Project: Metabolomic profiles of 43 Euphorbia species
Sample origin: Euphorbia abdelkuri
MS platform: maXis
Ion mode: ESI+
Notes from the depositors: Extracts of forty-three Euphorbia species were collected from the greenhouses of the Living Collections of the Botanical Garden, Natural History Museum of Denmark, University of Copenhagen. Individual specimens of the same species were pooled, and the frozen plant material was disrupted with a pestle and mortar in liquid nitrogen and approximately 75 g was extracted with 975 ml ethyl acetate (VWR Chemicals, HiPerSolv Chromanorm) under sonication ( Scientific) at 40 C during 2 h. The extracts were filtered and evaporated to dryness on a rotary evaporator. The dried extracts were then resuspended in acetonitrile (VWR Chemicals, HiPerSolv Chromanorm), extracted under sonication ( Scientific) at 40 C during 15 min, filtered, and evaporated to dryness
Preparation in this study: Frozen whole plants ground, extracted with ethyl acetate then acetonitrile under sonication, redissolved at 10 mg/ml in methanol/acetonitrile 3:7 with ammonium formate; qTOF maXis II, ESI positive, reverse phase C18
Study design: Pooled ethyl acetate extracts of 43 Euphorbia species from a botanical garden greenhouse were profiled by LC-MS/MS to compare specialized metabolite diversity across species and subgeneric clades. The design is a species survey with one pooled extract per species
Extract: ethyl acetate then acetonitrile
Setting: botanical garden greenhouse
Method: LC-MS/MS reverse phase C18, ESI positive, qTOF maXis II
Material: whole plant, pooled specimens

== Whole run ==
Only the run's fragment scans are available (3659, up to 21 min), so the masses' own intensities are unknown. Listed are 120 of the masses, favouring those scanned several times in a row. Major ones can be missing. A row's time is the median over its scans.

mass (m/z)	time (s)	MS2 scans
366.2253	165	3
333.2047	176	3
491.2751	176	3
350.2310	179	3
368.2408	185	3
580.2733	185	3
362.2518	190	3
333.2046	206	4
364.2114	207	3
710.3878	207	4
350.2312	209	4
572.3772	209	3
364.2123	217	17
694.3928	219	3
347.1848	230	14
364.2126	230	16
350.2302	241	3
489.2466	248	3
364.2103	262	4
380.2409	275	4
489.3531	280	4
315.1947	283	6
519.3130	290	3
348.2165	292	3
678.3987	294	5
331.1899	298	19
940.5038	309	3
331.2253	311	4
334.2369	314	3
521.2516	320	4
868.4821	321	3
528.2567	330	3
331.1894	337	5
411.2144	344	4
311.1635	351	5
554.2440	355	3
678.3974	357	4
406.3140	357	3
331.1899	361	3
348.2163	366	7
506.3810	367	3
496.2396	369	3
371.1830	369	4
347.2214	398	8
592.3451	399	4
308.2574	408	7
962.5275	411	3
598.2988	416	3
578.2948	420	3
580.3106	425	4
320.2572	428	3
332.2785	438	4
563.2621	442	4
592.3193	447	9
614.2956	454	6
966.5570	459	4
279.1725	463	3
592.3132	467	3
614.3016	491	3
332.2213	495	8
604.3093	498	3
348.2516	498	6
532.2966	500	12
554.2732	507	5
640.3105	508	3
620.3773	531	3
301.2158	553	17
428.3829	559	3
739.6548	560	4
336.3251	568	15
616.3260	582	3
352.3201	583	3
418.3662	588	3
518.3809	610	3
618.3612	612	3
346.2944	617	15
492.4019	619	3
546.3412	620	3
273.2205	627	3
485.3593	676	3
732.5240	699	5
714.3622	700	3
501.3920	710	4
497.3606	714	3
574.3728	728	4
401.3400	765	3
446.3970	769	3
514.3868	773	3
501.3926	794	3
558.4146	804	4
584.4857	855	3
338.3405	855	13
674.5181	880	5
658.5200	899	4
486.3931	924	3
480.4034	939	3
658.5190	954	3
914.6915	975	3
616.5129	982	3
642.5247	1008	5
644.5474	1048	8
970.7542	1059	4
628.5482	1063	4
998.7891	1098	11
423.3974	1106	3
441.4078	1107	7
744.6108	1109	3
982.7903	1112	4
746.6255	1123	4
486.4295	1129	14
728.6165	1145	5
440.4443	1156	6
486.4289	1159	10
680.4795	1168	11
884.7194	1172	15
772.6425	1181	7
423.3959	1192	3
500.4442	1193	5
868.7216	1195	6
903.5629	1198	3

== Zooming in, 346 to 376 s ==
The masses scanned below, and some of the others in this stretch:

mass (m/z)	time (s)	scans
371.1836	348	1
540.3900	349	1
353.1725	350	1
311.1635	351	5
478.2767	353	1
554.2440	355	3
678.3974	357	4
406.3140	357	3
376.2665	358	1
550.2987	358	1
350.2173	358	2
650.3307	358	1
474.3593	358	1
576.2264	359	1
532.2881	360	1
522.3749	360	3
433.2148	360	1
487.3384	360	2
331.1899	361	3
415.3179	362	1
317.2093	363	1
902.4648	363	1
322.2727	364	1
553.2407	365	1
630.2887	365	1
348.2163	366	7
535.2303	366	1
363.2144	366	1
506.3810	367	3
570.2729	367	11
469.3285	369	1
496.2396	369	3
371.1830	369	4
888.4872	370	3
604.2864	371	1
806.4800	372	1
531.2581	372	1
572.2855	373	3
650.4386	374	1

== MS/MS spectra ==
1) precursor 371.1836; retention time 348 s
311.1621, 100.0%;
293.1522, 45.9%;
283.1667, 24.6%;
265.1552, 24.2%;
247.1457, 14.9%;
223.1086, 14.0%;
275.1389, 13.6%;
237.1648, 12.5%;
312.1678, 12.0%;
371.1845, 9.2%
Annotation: Ion formula probably C22H27O5+. May be an in-source fragment.
Peak formulas, by exact mass: 371.1845: C22H27O5+ (precursor); 311.1621: C20H23O3+; 293.1522: C20H21O2+; 283.1667: C19H23O2+; 247.1457: C19H19+

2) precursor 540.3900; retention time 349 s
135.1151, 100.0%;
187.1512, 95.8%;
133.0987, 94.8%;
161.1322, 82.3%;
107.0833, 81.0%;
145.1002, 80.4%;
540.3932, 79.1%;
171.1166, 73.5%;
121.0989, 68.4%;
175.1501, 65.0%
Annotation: By mass alone: 161.1322 C12H17+, 145.1002 C11H13+.

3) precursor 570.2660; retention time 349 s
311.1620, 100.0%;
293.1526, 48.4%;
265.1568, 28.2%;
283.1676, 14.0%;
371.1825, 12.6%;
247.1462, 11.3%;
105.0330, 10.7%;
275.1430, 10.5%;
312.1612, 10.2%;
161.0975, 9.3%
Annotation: Likely formula C31H36O9 ([M+NH4]+, ion C31H40NO9+).
Peak formulas, by exact mass: 371.1825: C22H27O5+; 311.1620: C20H23O3+; 293.1526: C20H21O2+; 283.1676: C19H23O2+; 265.1568: C19H21O+; 247.1462: C19H19+; 105.0330: C7H5O+

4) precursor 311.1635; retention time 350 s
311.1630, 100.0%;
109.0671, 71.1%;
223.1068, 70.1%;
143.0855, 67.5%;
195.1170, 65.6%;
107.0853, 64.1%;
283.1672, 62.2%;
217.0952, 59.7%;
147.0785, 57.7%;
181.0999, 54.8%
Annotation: Ion formula probably C20H23O3+. This scan alone may not settle the call.

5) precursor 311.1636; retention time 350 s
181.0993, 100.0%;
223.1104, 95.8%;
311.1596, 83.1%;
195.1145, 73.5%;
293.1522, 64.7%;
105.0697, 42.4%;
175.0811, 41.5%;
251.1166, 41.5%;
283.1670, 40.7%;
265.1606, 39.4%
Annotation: Mass differences fit H2O to 293.1522. By mass alone: 105.0697 C8H9+.

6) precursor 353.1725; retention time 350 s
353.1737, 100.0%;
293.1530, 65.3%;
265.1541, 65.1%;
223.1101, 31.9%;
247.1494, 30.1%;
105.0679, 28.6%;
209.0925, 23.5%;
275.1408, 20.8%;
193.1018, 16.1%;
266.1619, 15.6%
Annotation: Ion formula probably C22H25O4+.

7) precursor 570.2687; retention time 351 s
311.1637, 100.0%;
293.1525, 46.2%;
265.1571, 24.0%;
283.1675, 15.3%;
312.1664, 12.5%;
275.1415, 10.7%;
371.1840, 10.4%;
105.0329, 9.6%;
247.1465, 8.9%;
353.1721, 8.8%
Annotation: Composition C31H40NO9+; not identified further.
Peak formulas, by exact mass: 371.1840: C22H27O5+; 353.1721: C22H25O4+; 311.1637: C23H21N+•; 293.1525: C20H21O2+; 283.1675: C19H23O2+; 275.1415: C20H19O+; 265.1571: C19H21O+; 247.1465: C19H19+; 105.0329: C7H5O+

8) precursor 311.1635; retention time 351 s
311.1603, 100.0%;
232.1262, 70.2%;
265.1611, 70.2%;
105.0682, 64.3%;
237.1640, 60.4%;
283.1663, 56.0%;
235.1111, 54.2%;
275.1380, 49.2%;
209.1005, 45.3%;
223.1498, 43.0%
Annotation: Ion formula probably C20H23O3+. This scan alone may not settle the call.

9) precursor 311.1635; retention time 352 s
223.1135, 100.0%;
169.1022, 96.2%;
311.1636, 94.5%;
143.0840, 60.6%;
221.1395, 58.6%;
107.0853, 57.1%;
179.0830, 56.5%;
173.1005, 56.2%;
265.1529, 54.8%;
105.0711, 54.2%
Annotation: Ion formula probably C20H23O3+. This scan alone may not settle the call. Much of the strong signal is not assigned to this ion.

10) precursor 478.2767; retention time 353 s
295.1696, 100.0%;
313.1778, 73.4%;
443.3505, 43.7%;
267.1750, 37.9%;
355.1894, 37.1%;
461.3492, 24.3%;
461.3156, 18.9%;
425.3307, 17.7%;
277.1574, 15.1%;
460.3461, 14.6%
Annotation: Composition C26H40NO7+; not identified further. Much of the strong signal is not assigned to this ion.

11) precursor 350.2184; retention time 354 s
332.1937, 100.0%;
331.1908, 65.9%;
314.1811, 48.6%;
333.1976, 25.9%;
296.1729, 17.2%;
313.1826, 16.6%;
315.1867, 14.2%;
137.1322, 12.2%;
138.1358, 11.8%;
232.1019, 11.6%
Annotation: By mass alone: 137.1322 C10H17+.

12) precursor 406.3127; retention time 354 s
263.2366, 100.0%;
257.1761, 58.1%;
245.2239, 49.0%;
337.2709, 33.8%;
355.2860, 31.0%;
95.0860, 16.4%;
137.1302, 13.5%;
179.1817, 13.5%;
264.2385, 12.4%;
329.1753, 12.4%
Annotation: No annotation.

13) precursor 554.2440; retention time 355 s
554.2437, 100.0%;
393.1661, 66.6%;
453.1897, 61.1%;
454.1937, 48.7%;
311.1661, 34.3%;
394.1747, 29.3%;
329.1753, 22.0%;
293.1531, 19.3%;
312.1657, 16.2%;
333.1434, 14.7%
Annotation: Not annotated.

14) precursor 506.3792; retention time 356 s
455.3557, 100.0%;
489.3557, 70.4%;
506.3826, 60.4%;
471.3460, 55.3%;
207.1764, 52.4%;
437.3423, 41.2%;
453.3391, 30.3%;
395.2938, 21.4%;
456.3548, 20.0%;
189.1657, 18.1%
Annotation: Ion formula probably C30H52NO5+. This scan alone may not settle the call.

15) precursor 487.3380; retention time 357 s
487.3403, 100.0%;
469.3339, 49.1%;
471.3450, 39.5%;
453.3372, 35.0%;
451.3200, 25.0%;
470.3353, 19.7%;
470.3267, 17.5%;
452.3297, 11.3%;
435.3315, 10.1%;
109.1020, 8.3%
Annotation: Ion formula probably C30H47O5+.

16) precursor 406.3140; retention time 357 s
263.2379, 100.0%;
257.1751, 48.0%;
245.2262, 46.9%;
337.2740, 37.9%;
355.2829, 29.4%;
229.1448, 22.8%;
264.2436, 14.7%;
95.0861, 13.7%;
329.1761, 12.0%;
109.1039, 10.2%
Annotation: Unknown.

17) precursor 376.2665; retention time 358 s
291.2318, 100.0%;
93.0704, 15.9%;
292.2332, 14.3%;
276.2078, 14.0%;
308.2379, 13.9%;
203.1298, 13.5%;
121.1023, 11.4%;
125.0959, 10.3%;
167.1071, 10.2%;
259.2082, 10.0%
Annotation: Ion formula probably C19H38NO6+. This scan alone may not settle the call.

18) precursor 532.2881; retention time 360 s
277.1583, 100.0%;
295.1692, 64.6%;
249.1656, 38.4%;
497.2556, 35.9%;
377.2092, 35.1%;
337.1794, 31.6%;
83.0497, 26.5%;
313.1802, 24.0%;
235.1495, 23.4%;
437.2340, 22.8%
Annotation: Ion formula probably C29H42NO8+. This spectrum alone may not be enough to confirm it.

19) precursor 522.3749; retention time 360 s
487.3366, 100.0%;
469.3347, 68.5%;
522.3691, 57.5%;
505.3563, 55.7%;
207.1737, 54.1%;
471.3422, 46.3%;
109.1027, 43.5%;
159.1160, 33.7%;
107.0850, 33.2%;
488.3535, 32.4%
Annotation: Mass differences fit H2O + NH3 to 487.3366. By mass alone: 159.1160 C12H15+, 107.0850 C8H11+.

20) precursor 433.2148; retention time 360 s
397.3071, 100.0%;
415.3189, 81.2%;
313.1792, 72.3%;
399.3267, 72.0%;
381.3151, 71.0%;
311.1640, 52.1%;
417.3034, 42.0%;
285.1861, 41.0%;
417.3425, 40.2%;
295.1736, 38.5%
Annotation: No confident match or formula.

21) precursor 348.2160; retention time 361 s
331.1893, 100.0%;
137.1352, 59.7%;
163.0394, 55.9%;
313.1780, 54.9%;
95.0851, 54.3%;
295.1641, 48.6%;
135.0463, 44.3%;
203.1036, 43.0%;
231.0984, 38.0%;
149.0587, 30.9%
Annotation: Mass differences fit NH3 to 331.1893, H2O + NH3 to 313.1780. By mass alone: 95.0851 C7H11+.

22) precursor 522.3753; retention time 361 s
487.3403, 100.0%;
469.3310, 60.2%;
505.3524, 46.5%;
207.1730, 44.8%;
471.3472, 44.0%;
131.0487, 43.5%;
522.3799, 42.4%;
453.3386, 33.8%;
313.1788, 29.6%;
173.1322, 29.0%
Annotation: Ion formula probably C30H52NO6+. This scan alone may not settle the call.

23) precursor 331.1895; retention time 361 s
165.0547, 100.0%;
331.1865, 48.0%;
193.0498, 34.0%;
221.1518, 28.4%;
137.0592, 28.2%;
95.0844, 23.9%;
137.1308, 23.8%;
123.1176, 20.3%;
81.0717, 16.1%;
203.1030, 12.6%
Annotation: Ion formula probably C20H27O4+. This ion alone may not settle the call.

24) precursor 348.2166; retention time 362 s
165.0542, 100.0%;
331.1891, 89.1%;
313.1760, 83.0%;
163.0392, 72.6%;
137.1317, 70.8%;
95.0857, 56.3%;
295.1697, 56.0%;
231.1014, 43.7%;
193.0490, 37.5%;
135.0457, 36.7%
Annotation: Mass differences fit NH3 to 331.1891. By mass alone: 137.1317 C10H17+.

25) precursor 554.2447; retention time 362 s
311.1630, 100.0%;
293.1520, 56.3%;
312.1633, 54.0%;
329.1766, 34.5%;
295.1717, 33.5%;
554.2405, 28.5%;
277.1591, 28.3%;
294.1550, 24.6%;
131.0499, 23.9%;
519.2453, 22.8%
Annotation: Unknown.

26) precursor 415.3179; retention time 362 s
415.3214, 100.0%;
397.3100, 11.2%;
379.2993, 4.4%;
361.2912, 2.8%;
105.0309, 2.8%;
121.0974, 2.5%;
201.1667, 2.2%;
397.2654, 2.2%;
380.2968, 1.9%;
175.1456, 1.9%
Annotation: Unassigned.

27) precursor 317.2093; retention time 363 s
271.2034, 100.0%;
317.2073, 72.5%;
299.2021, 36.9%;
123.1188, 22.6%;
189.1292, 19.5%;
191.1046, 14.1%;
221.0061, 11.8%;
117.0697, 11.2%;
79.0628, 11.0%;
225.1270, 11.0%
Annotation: Likely formula C20H28O3 ([M+H]+, ion C20H29O3+).

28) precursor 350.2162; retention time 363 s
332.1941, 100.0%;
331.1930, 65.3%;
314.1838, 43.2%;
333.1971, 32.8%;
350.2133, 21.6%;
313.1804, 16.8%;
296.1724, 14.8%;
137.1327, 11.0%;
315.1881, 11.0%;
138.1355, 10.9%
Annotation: Ion formula probably C16H32NO7+. This spectrum alone may not be enough to confirm it. Much of the strong signal is not assigned to this ion.

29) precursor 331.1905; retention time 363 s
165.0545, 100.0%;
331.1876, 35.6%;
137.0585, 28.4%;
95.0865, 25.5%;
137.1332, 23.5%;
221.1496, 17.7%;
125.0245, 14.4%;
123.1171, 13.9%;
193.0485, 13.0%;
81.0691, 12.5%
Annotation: By mass alone: 81.0691 C6H9+.

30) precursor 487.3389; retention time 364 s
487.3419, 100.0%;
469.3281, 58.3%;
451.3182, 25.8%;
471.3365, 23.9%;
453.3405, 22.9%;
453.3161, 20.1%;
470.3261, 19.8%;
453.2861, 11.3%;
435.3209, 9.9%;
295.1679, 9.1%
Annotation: Mass differences fit H2O to 469.3281, 2 H2O to 451.3182.

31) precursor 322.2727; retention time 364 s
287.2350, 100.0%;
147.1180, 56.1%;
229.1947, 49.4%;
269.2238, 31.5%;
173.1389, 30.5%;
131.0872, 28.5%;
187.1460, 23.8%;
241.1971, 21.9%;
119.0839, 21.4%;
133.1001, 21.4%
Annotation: Composition C20H36NO2+; not identified further.

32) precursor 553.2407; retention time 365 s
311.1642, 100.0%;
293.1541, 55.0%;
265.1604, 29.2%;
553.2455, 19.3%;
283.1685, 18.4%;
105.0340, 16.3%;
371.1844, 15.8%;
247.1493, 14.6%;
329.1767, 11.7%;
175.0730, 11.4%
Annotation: Ion formula probably C31H37O9+. This ion alone may not settle the call.

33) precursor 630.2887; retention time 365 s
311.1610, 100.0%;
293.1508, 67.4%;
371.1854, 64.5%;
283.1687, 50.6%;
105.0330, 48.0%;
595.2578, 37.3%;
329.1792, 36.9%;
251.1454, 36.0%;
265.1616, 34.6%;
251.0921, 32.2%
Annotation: Ion formula probably C33H44NO11+.
Peak formulas, by exact mass: 371.1854: C25H25NO2+•; 329.1792: C13H29O9+; 311.1610: C20H23O3+; 293.1508: C20H21O2+; 283.1687: C19H23O2+; 265.1616: C12H25O6+; 251.0921: C16H13NO2+•; 105.0330: C7H5O+

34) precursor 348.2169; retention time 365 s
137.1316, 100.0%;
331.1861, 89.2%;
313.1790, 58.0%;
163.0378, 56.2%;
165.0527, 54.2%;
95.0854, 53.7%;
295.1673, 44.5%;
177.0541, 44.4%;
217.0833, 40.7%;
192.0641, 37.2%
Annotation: Ion formula probably C20H30NO4+.
Peak formulas, by exact mass: 313.1790: C20H25O3+; 295.1673: C20H23O2+; 192.0641: C10H10NO3+; 177.0541: C10H9O3+; 165.0527: C9H9O3+; 163.0378: C9H7O3+; 137.1316: C10H17+; 95.0854: C7H11+

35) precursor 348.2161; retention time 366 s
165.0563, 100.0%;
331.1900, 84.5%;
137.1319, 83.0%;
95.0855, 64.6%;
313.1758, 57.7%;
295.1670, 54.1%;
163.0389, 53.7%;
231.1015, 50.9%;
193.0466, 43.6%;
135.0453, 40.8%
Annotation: Mass differences fit NH3 to 331.1900. By mass alone: 137.1319 C10H17+, 95.0855 C7H11+.

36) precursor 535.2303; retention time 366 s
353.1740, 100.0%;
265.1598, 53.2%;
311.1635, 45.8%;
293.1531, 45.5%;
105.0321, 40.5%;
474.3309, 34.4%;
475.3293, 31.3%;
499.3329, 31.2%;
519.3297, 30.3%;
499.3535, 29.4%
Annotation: Ion formula probably C31H35O8+.

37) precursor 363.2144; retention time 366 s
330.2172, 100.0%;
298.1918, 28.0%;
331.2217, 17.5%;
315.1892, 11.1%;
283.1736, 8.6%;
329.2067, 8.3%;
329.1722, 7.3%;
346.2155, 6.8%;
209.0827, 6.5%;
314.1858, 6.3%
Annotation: Ion formula probably C21H31O5+.

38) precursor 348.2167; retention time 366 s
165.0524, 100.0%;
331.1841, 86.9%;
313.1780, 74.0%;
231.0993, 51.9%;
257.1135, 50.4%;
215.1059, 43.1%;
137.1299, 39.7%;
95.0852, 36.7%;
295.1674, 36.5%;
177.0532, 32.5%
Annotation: Ion formula probably C20H30NO4+. This scan alone may not settle the call.

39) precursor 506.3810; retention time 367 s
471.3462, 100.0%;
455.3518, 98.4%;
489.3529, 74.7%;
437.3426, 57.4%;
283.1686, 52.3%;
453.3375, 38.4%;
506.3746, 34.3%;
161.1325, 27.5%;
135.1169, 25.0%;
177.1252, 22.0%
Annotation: Composition C30H52NO5+; not identified further. This scan alone may not settle the call.

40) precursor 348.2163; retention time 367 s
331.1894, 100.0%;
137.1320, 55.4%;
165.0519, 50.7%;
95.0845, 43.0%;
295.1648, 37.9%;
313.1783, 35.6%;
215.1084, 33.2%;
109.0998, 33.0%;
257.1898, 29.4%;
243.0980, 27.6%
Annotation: Ion formula probably C20H30NO4+.

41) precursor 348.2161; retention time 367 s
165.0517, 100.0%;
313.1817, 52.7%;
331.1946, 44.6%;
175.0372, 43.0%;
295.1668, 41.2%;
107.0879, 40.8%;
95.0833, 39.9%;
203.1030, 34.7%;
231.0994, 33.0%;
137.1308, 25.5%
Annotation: Ion formula probably C20H30NO4+. This scan alone may not settle the call.

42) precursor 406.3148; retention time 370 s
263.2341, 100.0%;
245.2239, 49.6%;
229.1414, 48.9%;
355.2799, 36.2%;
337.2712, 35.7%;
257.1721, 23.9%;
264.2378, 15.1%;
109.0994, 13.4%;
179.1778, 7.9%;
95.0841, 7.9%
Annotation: By mass alone: 95.0841 C7H11+. Candidate ion formulas, none certain: C21H44NO6+ 0.37.

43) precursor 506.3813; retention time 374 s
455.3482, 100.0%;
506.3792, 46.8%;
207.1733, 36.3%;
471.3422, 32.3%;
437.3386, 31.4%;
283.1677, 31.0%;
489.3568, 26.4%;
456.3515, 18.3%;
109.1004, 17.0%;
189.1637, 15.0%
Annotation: Likely formula C30H48O5 ([M+NH4]+, ion C30H52NO5+).

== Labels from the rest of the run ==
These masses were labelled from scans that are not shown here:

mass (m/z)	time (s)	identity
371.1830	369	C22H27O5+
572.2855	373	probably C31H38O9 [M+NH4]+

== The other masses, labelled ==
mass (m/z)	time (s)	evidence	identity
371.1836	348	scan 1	tentatively C22H27O5+
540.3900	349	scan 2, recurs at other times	unknown (perhaps background, or a peak's tail)
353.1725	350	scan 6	tentatively C22H25O4+
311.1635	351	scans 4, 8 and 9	tentatively C20H23O3+
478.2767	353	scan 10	probably C26H40NO7+ (the spectrum may be mixed)
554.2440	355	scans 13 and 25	unknown
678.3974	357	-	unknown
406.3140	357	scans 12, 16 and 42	unknown
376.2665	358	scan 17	tentatively C19H38NO6+
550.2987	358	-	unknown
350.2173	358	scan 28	tentatively C16H32NO7+ (the spectrum may be mixed)
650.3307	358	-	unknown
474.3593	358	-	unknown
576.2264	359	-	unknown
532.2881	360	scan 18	tentatively C29H42NO8+
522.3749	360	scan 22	tentatively C30H52NO6+
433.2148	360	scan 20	unknown
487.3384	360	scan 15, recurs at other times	tentatively C30H47O5+ (perhaps background, or a peak's tail)
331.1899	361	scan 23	tentatively C20H27O4+
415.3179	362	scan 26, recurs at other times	unknown (perhaps background, or a peak's tail)
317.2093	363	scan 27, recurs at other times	probably C20H28O3 [M+H]+ (perhaps background, or a peak's tail)
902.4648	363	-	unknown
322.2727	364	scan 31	probably C20H36NO2+
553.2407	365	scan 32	tentatively C31H37O9+
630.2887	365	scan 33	tentatively C33H44NO11+
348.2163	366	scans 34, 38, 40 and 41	tentatively C20H30NO4+
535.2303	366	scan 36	tentatively C31H35O8+
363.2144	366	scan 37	tentatively C21H31O5+
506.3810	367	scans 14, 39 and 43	probably C30H48O5 [M+NH4]+
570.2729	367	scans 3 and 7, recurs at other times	probably C31H36O9 [M+NH4]+ (perhaps background, or a peak's tail)
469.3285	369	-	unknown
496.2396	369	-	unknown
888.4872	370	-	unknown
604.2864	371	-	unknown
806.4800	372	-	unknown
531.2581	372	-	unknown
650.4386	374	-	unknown